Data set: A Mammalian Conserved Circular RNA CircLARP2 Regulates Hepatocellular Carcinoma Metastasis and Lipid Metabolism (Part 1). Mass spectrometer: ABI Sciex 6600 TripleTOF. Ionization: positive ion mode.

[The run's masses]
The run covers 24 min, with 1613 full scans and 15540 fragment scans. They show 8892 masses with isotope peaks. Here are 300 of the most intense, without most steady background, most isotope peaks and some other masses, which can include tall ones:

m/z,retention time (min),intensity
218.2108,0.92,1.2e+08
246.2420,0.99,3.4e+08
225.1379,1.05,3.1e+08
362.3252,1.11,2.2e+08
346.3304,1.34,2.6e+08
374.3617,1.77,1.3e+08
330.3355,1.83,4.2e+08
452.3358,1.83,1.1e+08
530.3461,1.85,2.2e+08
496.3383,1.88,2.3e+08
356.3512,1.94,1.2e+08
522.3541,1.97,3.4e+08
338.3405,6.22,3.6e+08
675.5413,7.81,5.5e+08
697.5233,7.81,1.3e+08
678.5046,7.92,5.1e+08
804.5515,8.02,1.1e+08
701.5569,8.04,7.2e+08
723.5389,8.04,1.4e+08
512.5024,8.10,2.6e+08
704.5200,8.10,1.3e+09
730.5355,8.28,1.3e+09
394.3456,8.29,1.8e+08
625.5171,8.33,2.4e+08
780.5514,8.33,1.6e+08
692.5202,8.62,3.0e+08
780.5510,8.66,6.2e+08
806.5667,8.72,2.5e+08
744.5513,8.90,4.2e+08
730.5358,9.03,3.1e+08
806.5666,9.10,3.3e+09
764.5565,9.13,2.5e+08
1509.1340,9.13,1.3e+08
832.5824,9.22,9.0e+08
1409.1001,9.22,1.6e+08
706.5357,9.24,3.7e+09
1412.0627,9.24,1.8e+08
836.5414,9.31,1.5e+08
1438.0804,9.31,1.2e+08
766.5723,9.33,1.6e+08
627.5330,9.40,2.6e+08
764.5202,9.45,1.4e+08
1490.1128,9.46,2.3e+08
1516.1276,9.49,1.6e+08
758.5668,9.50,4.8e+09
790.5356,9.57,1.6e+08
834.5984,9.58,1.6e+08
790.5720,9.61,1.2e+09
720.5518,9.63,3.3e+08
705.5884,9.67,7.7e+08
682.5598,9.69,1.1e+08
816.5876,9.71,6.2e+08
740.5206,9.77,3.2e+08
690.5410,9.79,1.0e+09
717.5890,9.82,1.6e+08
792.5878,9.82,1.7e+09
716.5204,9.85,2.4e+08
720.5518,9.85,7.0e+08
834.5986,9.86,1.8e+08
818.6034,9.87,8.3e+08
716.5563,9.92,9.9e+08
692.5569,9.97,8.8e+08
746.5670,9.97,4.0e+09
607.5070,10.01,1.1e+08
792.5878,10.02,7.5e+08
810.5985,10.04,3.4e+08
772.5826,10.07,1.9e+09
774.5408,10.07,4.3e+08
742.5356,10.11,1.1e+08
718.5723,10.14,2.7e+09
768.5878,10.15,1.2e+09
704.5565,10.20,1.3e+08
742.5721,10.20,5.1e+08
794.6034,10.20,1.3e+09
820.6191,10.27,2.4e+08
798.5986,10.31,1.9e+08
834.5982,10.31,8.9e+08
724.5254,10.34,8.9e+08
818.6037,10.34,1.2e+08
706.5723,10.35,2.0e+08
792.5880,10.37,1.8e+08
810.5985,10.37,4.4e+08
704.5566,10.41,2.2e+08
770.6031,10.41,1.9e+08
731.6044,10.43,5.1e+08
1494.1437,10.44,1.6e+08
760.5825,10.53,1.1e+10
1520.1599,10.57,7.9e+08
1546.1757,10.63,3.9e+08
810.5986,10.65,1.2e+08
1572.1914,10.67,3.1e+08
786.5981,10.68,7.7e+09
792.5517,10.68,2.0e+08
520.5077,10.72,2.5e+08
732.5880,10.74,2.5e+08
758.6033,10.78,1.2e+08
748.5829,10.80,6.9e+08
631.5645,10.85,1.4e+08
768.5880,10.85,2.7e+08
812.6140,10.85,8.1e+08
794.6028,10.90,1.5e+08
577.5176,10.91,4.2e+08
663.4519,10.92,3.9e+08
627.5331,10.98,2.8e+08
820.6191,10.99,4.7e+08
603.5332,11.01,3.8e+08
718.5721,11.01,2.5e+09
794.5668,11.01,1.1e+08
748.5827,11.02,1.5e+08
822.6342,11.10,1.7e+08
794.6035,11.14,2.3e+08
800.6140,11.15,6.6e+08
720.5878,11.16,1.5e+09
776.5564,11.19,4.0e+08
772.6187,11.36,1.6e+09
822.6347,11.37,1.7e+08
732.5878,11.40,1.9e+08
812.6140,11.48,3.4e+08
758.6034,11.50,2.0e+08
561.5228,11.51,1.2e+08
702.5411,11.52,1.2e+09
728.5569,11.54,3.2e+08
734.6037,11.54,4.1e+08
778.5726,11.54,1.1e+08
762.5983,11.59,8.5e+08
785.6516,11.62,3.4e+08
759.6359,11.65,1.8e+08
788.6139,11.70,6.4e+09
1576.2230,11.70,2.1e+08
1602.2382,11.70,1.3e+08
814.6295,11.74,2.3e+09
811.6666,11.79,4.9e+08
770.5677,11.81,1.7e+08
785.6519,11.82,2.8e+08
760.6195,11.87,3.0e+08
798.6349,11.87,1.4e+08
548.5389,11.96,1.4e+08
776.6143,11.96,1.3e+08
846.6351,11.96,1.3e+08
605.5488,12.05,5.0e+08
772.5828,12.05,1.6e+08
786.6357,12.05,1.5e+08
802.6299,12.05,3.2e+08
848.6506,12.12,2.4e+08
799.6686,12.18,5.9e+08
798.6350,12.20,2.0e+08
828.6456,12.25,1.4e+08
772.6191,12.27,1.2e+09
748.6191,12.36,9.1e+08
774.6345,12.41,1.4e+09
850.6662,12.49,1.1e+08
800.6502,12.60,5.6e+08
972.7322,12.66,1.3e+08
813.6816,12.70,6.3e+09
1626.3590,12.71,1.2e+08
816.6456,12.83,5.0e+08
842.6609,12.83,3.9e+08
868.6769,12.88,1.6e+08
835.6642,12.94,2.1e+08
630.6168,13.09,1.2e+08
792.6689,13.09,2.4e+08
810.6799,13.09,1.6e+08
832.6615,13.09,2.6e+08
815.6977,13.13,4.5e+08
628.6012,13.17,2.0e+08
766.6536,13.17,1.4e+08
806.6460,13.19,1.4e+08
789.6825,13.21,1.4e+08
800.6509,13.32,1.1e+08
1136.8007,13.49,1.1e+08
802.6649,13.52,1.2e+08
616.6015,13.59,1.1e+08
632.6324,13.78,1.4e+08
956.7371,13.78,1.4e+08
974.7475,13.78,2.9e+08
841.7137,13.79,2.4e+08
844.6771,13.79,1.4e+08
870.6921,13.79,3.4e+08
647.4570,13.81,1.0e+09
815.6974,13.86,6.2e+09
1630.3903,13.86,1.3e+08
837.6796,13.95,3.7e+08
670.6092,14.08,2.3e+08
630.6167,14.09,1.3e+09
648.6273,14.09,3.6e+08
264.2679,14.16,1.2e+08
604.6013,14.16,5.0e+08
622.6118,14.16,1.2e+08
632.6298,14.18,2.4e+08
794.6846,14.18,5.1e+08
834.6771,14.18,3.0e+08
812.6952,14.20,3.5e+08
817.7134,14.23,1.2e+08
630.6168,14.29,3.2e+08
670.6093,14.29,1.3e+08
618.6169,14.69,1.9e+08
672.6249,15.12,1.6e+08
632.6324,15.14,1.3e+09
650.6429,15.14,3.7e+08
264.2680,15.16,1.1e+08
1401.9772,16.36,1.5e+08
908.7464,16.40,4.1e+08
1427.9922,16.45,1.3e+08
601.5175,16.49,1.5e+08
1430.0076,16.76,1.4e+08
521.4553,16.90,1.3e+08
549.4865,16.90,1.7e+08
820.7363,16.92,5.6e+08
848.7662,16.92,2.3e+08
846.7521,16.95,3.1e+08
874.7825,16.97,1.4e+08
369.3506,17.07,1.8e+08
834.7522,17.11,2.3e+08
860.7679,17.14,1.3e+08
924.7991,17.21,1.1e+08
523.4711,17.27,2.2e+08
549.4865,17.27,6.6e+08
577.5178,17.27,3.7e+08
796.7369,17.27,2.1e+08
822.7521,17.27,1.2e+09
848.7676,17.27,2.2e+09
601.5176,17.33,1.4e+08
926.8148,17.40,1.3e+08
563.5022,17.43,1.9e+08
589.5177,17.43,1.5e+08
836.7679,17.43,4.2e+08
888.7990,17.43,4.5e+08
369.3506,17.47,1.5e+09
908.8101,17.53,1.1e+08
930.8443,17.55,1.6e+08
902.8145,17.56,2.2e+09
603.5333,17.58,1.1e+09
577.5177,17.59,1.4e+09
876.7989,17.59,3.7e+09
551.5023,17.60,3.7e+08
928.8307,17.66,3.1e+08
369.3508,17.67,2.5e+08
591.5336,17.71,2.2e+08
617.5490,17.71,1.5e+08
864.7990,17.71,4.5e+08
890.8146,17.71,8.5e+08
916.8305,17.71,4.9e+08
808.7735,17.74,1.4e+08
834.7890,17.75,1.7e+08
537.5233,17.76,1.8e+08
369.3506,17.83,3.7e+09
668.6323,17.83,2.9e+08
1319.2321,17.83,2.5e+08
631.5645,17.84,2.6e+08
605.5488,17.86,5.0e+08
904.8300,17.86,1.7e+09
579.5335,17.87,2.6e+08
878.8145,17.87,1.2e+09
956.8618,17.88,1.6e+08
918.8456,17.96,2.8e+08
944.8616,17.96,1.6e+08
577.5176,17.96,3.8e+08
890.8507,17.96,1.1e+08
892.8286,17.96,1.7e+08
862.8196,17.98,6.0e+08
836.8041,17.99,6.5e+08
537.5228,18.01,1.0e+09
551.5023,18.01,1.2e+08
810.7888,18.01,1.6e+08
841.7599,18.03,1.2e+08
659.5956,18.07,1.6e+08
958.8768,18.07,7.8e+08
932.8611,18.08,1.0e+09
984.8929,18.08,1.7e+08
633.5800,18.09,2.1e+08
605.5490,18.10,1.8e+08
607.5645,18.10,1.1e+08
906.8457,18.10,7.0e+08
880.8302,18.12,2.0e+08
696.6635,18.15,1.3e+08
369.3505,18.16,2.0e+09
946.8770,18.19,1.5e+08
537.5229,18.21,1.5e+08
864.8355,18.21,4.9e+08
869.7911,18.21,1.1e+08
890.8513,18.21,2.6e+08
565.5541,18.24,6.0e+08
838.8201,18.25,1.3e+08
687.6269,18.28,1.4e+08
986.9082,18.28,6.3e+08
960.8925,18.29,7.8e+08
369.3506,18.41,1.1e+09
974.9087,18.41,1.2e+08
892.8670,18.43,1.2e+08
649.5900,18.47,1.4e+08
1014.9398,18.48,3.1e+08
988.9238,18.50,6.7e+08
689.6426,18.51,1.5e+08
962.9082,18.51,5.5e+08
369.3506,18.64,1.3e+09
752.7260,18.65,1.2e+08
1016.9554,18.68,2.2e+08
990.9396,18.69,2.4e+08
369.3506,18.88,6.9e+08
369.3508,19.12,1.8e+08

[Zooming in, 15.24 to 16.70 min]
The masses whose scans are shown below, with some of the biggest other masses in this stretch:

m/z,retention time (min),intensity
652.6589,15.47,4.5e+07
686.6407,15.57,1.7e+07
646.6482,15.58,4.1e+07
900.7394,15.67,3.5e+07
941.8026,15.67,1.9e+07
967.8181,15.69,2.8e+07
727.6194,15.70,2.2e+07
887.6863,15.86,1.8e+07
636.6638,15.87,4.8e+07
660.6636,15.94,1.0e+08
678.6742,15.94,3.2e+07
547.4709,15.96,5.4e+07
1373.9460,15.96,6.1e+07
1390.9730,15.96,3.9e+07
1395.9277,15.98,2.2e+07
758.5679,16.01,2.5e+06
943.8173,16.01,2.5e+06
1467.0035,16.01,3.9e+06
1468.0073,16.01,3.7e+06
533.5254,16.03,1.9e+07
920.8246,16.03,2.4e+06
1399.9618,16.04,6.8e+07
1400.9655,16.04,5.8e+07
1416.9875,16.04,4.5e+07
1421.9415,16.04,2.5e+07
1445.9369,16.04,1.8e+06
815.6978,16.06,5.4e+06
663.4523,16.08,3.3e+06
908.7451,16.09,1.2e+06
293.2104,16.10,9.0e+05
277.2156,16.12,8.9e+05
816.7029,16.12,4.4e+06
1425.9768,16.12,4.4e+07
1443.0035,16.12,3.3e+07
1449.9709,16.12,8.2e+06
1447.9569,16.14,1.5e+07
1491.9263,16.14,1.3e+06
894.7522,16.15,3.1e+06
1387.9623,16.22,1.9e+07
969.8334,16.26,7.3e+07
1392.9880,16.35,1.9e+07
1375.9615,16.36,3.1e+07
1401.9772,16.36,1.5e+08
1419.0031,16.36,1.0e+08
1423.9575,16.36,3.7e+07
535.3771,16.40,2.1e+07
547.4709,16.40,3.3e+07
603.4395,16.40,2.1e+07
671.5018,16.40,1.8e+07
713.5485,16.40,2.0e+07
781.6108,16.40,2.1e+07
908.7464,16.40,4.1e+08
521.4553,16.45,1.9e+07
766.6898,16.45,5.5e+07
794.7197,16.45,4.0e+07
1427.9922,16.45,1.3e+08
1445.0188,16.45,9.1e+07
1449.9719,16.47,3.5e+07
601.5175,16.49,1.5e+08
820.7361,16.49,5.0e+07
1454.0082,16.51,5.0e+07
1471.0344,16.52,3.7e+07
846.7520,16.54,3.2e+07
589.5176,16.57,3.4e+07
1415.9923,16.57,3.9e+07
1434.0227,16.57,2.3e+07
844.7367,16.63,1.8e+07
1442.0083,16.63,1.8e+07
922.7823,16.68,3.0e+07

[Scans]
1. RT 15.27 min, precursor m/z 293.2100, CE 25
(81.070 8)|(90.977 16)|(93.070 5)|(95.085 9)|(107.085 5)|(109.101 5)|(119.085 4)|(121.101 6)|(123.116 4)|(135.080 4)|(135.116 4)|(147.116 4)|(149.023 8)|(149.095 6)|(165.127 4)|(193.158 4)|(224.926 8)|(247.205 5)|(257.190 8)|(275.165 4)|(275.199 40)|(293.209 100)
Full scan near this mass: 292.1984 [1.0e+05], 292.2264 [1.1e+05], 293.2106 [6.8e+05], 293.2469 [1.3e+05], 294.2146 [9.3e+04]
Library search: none. Formula: undetermined. Neutral losses: H2O to 275.199, 2 H2O to 257.190, CH2O2 to 247.205. Small ions: 123.116 C9H15+, 119.085 C9H11+, 109.101 C8H13+, 107.085 C8H11+, 95.085 C7H11+, 93.070 C7H9+, 81.070 C6H9+.

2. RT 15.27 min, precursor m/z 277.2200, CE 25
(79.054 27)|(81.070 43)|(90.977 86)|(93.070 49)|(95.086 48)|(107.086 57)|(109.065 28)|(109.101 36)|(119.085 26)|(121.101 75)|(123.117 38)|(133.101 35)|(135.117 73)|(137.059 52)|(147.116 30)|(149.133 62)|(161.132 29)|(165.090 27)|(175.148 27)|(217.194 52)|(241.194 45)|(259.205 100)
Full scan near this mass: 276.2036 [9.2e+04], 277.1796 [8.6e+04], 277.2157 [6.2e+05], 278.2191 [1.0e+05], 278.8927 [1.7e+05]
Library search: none. Formula: undetermined.

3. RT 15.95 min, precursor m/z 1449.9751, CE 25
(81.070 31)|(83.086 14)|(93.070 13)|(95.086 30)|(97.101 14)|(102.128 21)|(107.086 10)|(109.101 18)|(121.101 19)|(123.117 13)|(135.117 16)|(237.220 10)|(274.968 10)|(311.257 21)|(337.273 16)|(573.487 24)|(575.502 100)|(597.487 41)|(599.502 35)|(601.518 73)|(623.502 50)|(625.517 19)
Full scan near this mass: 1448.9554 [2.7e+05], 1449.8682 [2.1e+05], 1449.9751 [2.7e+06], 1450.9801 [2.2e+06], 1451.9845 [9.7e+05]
Tentative composition C81H143O17P2+. Much of the strong signal is not assigned to this ion.

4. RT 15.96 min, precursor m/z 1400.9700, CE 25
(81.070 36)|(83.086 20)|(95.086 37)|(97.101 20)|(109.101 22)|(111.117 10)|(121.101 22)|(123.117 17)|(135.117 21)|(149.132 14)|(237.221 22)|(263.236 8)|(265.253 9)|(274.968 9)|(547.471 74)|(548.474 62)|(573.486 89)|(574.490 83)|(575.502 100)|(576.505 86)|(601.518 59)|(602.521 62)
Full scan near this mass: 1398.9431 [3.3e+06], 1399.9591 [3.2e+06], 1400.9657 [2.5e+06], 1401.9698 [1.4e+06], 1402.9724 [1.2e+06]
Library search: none. Formula: undetermined. Small ions: 149.132 C11H17+, 135.117 C10H15+, 123.117 C9H15+, 121.101 C9H13+, 111.117 C8H15+, 109.101 C8H13+, 97.101 C7H13+, 95.086 C7H11+, 83.086 C6H11+, 81.070 C6H9+.

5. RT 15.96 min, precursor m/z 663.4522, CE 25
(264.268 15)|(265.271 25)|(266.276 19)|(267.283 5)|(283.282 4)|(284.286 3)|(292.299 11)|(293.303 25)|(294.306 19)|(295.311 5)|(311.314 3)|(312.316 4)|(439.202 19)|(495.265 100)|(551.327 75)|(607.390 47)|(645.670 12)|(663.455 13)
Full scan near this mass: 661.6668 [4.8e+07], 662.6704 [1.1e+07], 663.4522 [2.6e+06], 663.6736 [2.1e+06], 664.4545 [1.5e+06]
Tentative composition C42H64O4P+. This spectrum alone may not be enough to confirm it. (p = 0.74).
Structure candidates for C42H63O4P [M+H]+, most likely first: Tris(2,4-di-tert-butylphenyl)phosphate, CC(C)(C)c1ccc(OP(=O)(Oc2ccc(C(C)(C)C)cc2C(C)(C)C)Oc2ccc(C(C)(C)C)cc2C(C)(C)C)c(C(C)(C)C)c1 (0.36) | tris(3,5-ditert-butylphenyl) phosphate, CC(C)(C)c1cc(OP(=O)(Oc2cc(C(C)(C)C)cc(C(C)(C)C)c2)Oc2cc(C(C)(C)C)cc(C(C)(C)C)c2)cc(C(C)(C)C)c1 (0.08) | none of these (0.56)
Peaks: 439.202 C26H32O4P+ | 495.265 C30H40O4P+ | 551.327 C34H48O4P+ | 607.390 C38H56O4P+ (loss of C4H8) | 663.455 C42H64O4P+ precursor

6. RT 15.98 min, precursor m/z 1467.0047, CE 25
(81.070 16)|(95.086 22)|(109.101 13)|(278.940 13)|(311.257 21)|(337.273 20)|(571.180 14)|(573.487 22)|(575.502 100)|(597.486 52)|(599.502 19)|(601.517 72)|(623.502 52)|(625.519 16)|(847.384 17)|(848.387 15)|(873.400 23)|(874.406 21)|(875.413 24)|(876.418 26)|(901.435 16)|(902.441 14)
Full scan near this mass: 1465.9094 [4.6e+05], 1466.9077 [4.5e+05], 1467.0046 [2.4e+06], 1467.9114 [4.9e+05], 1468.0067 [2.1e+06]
Tentative composition C79H147NNaO17P2+. Another ion of the same compound would help confirm this. Much of the strong signal is not assigned to this ion.

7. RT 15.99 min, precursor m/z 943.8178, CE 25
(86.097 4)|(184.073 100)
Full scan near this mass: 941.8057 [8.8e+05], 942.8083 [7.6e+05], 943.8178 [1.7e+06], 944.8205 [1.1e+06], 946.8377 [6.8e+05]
Tentative composition C55H112N2O7P+. (p = 0.56).
Peaks: 184.073 C5H15NO4P+

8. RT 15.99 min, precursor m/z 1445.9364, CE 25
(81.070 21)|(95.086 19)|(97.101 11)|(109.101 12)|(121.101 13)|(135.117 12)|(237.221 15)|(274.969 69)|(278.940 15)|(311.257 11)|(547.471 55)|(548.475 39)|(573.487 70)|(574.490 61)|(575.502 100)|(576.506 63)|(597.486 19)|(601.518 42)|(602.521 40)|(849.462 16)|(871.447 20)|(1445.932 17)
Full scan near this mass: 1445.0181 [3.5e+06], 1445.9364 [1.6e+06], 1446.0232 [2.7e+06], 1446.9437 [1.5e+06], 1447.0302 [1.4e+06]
Tentative composition C79H140NaO17P2+. Another ion of the same compound would help confirm this. Much of the strong signal is not assigned to this ion. The spectrum may be mixed.

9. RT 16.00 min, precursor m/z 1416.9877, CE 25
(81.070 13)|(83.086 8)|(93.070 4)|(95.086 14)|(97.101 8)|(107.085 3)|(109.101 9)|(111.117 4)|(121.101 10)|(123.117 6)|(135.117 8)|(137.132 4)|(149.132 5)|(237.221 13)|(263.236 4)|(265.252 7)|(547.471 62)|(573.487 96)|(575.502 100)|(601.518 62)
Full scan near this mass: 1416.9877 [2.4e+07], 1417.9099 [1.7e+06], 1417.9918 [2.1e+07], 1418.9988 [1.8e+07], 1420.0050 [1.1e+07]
Tentative composition C77H144NO17P2+. Much of the strong signal is not assigned to this ion.

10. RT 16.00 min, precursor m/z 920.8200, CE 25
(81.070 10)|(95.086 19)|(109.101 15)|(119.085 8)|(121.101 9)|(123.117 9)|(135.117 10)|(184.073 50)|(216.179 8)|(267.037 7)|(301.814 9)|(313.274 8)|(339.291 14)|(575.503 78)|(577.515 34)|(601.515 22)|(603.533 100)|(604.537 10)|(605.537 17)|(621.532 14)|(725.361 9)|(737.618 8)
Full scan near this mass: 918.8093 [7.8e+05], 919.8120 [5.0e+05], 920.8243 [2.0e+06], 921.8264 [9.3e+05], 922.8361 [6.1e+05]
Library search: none. Formula: undetermined. Small ions: 135.117 C10H15+, 123.117 C9H15+, 121.101 C9H13+, 109.101 C8H13+, 95.086 C7H11+, 81.070 C6H9+.

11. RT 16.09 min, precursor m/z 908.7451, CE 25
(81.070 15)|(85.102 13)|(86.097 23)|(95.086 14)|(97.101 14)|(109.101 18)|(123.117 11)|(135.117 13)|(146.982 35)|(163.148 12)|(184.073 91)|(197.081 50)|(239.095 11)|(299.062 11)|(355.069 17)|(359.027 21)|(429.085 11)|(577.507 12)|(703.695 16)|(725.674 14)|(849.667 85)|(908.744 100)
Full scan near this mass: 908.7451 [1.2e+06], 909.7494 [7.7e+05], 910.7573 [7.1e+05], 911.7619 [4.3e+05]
Tentative composition C52H104NNaO7P+. Another ion of the same compound would help confirm this. (p = 0.53).
Peaks: 81.070 C6H9+ | 85.102 C6H13+ | 86.097 C5H12N+ | 95.086 C7H11+ | 97.101 C7H13+ | 109.101 C8H13+ | 123.117 C9H15+ | 135.117 C10H15+ | 146.982 C2H5NaO4P+ | 163.148 C12H19+ | 197.081 C10H13O4+ | 908.744 C52H104NNaO7P+ precursor

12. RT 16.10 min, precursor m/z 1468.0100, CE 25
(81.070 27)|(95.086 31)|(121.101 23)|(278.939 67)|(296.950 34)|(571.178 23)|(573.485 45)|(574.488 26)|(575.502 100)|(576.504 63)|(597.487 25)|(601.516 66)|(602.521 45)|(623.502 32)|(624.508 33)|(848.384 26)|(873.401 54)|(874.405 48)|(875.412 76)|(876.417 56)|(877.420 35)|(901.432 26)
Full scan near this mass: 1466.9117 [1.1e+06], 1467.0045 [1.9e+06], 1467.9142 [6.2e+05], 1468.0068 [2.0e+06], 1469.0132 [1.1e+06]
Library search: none. Formula: undetermined. Small ions: 121.101 C9H13+, 95.086 C7H11+, 81.070 C6H9+.

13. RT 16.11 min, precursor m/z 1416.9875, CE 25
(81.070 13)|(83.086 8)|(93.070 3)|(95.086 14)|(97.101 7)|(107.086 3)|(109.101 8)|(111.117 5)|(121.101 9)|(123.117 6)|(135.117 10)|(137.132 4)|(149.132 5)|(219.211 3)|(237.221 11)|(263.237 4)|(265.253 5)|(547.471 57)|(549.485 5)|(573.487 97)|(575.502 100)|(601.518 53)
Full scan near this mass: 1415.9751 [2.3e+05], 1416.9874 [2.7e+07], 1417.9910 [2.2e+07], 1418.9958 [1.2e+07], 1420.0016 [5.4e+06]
Tentative composition C77H144NO17P2+. Much of the strong signal is not assigned to this ion.

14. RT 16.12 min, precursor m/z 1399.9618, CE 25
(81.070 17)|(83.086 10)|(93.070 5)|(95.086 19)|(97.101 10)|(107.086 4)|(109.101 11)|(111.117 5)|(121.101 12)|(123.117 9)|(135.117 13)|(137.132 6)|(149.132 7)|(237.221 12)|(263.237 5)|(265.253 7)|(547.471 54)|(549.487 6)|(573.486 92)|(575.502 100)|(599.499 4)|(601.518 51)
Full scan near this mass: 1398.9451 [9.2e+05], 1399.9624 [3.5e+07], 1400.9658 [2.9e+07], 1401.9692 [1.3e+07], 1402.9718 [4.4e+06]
Appears at about the same time as scan 9, and together they fit one molecule, C77H140O17P2, as [M+NH4]+ there and [M+H]+ here. That would make the ion C77H141O17P2+.

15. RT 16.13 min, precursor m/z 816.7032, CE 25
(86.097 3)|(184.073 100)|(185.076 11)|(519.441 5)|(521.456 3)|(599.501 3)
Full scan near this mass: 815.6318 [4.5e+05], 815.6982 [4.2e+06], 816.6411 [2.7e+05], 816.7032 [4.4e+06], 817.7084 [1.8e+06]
Likely the lipid SM 42:1;O2 (C47H95N2O6P, [M+H]+). The selected precursor is its M+1 isotope peak. (p = 0.82)

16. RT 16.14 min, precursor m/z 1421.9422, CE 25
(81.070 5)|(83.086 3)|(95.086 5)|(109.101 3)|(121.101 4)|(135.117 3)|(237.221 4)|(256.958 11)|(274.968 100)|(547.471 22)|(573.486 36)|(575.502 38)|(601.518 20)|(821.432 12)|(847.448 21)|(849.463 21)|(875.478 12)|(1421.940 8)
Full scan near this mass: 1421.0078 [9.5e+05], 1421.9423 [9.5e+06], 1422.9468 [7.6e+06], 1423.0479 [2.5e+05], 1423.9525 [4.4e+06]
Elutes with scan 9, and the two masses fit one molecule, C77H140O17P2, as [M+NH4]+ there and [M+Na]+ here. So this ion is probably C77H140NaO17P2+.

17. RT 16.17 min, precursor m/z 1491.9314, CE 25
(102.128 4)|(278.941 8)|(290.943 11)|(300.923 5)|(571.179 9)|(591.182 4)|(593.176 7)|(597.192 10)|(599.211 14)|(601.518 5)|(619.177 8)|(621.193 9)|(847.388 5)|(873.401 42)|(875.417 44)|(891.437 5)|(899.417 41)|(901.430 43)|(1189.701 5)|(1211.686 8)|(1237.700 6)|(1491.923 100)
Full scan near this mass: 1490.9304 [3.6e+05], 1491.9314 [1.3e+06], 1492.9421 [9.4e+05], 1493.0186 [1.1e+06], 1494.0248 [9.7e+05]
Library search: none. Formula: undetermined. Small ions: 102.128 C6H16N+.

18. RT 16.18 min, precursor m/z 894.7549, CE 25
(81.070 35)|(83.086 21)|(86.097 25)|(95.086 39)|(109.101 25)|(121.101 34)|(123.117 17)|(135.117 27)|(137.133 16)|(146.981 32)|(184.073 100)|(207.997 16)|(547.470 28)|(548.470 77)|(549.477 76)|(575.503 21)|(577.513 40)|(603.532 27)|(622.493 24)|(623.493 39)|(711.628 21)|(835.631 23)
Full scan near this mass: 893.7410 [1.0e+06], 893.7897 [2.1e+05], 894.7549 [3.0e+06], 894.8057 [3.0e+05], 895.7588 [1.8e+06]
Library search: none. Formula: undetermined. Small ions: 137.133 C10H17+, 135.117 C10H15+, 123.117 C9H15+, 121.101 C9H13+, 109.101 C8H13+, 95.086 C7H11+, 86.097 C5H12N+, 83.086 C6H11+, 81.070 C6H9+.

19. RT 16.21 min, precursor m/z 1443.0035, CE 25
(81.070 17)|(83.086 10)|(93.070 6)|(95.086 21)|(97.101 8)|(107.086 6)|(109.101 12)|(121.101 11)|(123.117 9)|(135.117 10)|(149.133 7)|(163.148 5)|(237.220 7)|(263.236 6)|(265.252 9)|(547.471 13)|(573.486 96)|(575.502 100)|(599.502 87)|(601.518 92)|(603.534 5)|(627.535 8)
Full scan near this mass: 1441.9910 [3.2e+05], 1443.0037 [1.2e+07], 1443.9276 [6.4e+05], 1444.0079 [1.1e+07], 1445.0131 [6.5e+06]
Ion formula C79H146NO17P2+; adduct and structure open. Much of the strong signal is not assigned to this ion.

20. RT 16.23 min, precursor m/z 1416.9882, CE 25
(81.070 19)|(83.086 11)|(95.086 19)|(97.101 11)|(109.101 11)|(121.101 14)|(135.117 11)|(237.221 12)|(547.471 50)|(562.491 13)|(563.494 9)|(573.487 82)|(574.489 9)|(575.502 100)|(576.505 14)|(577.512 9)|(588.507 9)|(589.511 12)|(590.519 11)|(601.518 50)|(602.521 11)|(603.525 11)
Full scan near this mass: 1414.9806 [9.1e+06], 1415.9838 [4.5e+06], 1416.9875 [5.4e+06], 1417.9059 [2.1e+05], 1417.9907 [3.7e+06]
Tentative composition C77H144NO17P2+. Much of the strong signal is not assigned to this ion.

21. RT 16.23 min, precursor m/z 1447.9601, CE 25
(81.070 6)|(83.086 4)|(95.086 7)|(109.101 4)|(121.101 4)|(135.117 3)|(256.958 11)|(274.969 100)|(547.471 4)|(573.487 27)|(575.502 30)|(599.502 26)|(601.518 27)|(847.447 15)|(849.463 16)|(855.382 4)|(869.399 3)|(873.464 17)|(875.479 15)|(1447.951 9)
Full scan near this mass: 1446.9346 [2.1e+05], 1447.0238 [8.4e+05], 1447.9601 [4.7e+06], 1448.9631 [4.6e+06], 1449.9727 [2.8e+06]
Elutes with scan 19, and together they fit one molecule, C79H142O17P2, as [M+NH4]+ there and [M+Na]+ here. That would make the ion C79H142NaO17P2+.

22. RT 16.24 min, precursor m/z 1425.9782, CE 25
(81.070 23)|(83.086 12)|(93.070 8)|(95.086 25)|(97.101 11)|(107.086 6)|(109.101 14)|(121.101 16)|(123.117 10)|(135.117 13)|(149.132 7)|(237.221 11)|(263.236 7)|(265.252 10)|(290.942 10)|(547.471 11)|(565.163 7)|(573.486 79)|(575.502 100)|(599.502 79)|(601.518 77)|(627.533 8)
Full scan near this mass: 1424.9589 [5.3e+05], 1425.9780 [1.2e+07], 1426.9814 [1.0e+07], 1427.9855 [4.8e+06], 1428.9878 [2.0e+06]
Elutes with scan 19, and together they fit one molecule, C79H142O17P2, as [M+NH4]+ there and [M+H]+ here. The ion is then C79H143O17P2+.

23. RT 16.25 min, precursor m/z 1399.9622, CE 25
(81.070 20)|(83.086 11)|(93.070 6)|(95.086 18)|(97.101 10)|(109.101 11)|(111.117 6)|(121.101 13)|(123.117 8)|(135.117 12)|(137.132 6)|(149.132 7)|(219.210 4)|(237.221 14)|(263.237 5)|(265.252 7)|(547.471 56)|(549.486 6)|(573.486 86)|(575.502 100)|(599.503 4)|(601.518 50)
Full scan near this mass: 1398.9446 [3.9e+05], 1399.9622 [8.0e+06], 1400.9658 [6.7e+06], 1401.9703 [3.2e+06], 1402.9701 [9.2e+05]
This mass peaks at the same time as that of scan 9, and together they fit one molecule, C77H140O17P2, as [M+NH4]+ there and [M+H]+ here. That would make the ion C77H141O17P2+.

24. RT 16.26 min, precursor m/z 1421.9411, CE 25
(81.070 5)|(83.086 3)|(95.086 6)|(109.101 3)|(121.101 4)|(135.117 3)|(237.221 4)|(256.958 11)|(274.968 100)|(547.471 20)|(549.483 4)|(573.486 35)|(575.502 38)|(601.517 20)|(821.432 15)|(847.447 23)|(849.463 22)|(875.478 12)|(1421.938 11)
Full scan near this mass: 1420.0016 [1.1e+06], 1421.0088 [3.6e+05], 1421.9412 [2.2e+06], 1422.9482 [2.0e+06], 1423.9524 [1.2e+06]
This mass peaks at the same time as that of scan 9, and together they fit one molecule, C77H140O17P2, as [M+NH4]+ there and [M+Na]+ here. That would make the ion C77H140NaO17P2+.

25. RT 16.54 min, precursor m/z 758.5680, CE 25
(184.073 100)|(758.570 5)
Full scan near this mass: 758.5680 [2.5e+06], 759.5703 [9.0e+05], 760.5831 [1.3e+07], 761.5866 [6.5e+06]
Fragments are those of a phosphatidylcholine. Mass fits PC 34:2, C42H80NO8P, as [M+H]+. Sum composition; the individual chains are not resolved.
Peaks: 184.073 C5H15NO4P+ | 758.570 C42H81NO8P+ precursor

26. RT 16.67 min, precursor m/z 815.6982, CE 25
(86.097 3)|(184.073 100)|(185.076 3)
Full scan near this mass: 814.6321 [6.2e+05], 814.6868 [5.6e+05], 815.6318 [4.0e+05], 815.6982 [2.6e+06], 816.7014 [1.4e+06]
C47H96N2O6P+; most likely C47H95N2O6P as [M+H]+. No structure assigned. (p = 0.95). Class: Sphingolipids.
Peaks: 184.073 C5H15NO4P+

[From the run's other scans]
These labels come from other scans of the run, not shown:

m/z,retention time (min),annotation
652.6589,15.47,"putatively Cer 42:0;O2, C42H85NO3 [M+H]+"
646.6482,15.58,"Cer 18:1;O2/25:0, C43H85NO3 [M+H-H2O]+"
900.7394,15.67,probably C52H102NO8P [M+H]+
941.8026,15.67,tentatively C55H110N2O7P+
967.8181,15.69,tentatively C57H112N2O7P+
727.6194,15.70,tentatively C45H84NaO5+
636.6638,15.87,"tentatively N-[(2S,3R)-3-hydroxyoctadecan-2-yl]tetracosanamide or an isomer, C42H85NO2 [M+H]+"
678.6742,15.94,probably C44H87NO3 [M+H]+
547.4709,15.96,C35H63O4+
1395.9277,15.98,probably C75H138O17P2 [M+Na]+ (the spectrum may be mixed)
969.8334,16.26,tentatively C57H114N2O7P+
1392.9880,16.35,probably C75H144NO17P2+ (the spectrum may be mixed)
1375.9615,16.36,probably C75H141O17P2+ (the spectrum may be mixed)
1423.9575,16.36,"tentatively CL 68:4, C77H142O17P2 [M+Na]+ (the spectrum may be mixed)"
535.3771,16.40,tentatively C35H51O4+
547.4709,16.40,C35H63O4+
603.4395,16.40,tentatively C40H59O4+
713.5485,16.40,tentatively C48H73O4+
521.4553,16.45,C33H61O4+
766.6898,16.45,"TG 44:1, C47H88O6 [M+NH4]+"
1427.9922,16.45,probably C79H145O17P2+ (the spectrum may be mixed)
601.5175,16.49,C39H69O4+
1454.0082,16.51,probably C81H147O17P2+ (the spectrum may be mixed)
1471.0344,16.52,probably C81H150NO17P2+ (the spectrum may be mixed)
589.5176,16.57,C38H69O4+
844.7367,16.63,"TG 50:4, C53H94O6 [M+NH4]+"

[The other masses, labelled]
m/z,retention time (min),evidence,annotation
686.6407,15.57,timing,probably [M+Na]+ of the molecule that gives 646.6482 (Cer 18:1;O2/25:0)
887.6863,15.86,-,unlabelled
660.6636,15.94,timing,probably [M+H-H2O]+ of the molecule that gives 678.6742 (C44H87NO3)
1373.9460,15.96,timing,probably [M+H]+ of the molecule that gives 1395.9277 (C75H138O17P2)
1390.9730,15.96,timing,probably [M+NH4]+ of the molecule that gives 1395.9277 (C75H138O17P2)
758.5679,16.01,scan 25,"PC 34:2, C42H80NO8P [M+H]+"
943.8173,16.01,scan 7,tentatively C55H112N2O7P+
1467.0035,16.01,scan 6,tentatively C79H147NNaO17P2+ (the spectrum may be mixed)
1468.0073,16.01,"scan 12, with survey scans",probably an isotope peak of 1467.0035
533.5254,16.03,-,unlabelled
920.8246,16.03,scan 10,unlabelled
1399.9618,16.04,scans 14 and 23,"tentatively C77H141O17P2+ (the spectrum may be mixed), which with 1421.9415 and 1416.9875 fits [M+H]+ of C77H140O17P2"
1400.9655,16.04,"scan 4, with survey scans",probably an isotope peak of 1399.9618
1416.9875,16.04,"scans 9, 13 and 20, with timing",probably [M+NH4]+ of the molecule that gives 1399.9618 (tentatively C77H140O17P2)
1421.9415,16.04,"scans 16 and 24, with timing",probably [M+Na]+ of the molecule that gives 1399.9618 (tentatively C77H140O17P2)
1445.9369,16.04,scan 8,tentatively C79H140NaO17P2+ (the spectrum may be mixed)
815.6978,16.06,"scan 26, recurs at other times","probably C47H95N2O6P [M+H]+ (perhaps background, or a peak's tail)"
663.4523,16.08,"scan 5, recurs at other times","tentatively C42H64O4P+ (perhaps background, or a peak's tail)"
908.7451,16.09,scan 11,tentatively C52H104NNaO7P+
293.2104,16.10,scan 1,unlabelled
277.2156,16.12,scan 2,unlabelled
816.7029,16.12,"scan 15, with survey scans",probably an isotope peak of 815.6978
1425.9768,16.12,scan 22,"probably C79H143O17P2+ (the spectrum may be mixed), which with 1447.9569 and 1443.0035 fits [M+H]+ of C79H142O17P2"
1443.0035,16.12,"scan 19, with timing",probably [M+NH4]+ of the molecule that gives 1425.9768 (C79H142O17P2)
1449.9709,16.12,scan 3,tentatively C81H143O17P2+ (the spectrum may be mixed)
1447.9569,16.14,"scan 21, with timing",probably [M+Na]+ of the molecule that gives 1425.9768 (C79H142O17P2)
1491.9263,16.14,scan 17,unlabelled
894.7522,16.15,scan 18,unlabelled
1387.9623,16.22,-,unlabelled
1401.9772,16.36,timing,probably [M+H]+ of the molecule that gives 1423.9575 (tentatively CL 68:4)
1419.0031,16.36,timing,probably [M+NH4]+ of the molecule that gives 1423.9575 (tentatively CL 68:4)
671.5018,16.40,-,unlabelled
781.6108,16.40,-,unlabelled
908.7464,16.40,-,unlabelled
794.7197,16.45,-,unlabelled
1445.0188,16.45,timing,probably [M+NH4]+ of the molecule that gives 1427.9922 (C79H144O17P2)
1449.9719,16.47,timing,probably [M+Na]+ of the molecule that gives 1427.9922 (C79H144O17P2)
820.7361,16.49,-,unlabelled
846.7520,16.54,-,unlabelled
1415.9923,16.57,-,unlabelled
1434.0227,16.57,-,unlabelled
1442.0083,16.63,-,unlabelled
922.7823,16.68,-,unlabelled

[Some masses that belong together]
- At 15.58 min, 2 masses probably come from one molecule, Cer 18:1;O2/25:0 (C43H85NO3): 646.6482 [M+H-H2O]+ and 686.6407 [M+Na]+.
- At 15.94 min, 2 masses probably come from one molecule, C44H87NO3: 678.6742 [M+H]+ and 660.6636 [M+H-H2O]+.
- At 15.98 min, 3 masses probably come from one molecule, C75H138O17P2: 1395.9277 [M+Na]+, 1373.9460 [M+H]+ and 1390.9730 [M+NH4]+.
- At 16.04 min, 3 masses probably come from one molecule, C77H140O17P2: 1399.9618 [M+H]+, 1421.9415 [M+Na]+ and 1416.9875 [M+NH4]+.
- At 16.12 min, 3 masses probably come from one molecule, C79H142O17P2: 1425.9768 [M+H]+, 1447.9569 [M+Na]+ and 1443.0035 [M+NH4]+.
- At 16.36 min, 3 masses probably come from one molecule, tentatively CL 68:4 (C77H142O17P2): 1423.9575 [M+Na]+, 1401.9772 [M+H]+ and 1419.0031 [M+NH4]+.
- At 16.45 min, 3 masses probably come from one molecule, C79H144O17P2: 1427.9922 [M+H]+, 1449.9719 [M+Na]+ and 1445.0188 [M+NH4]+.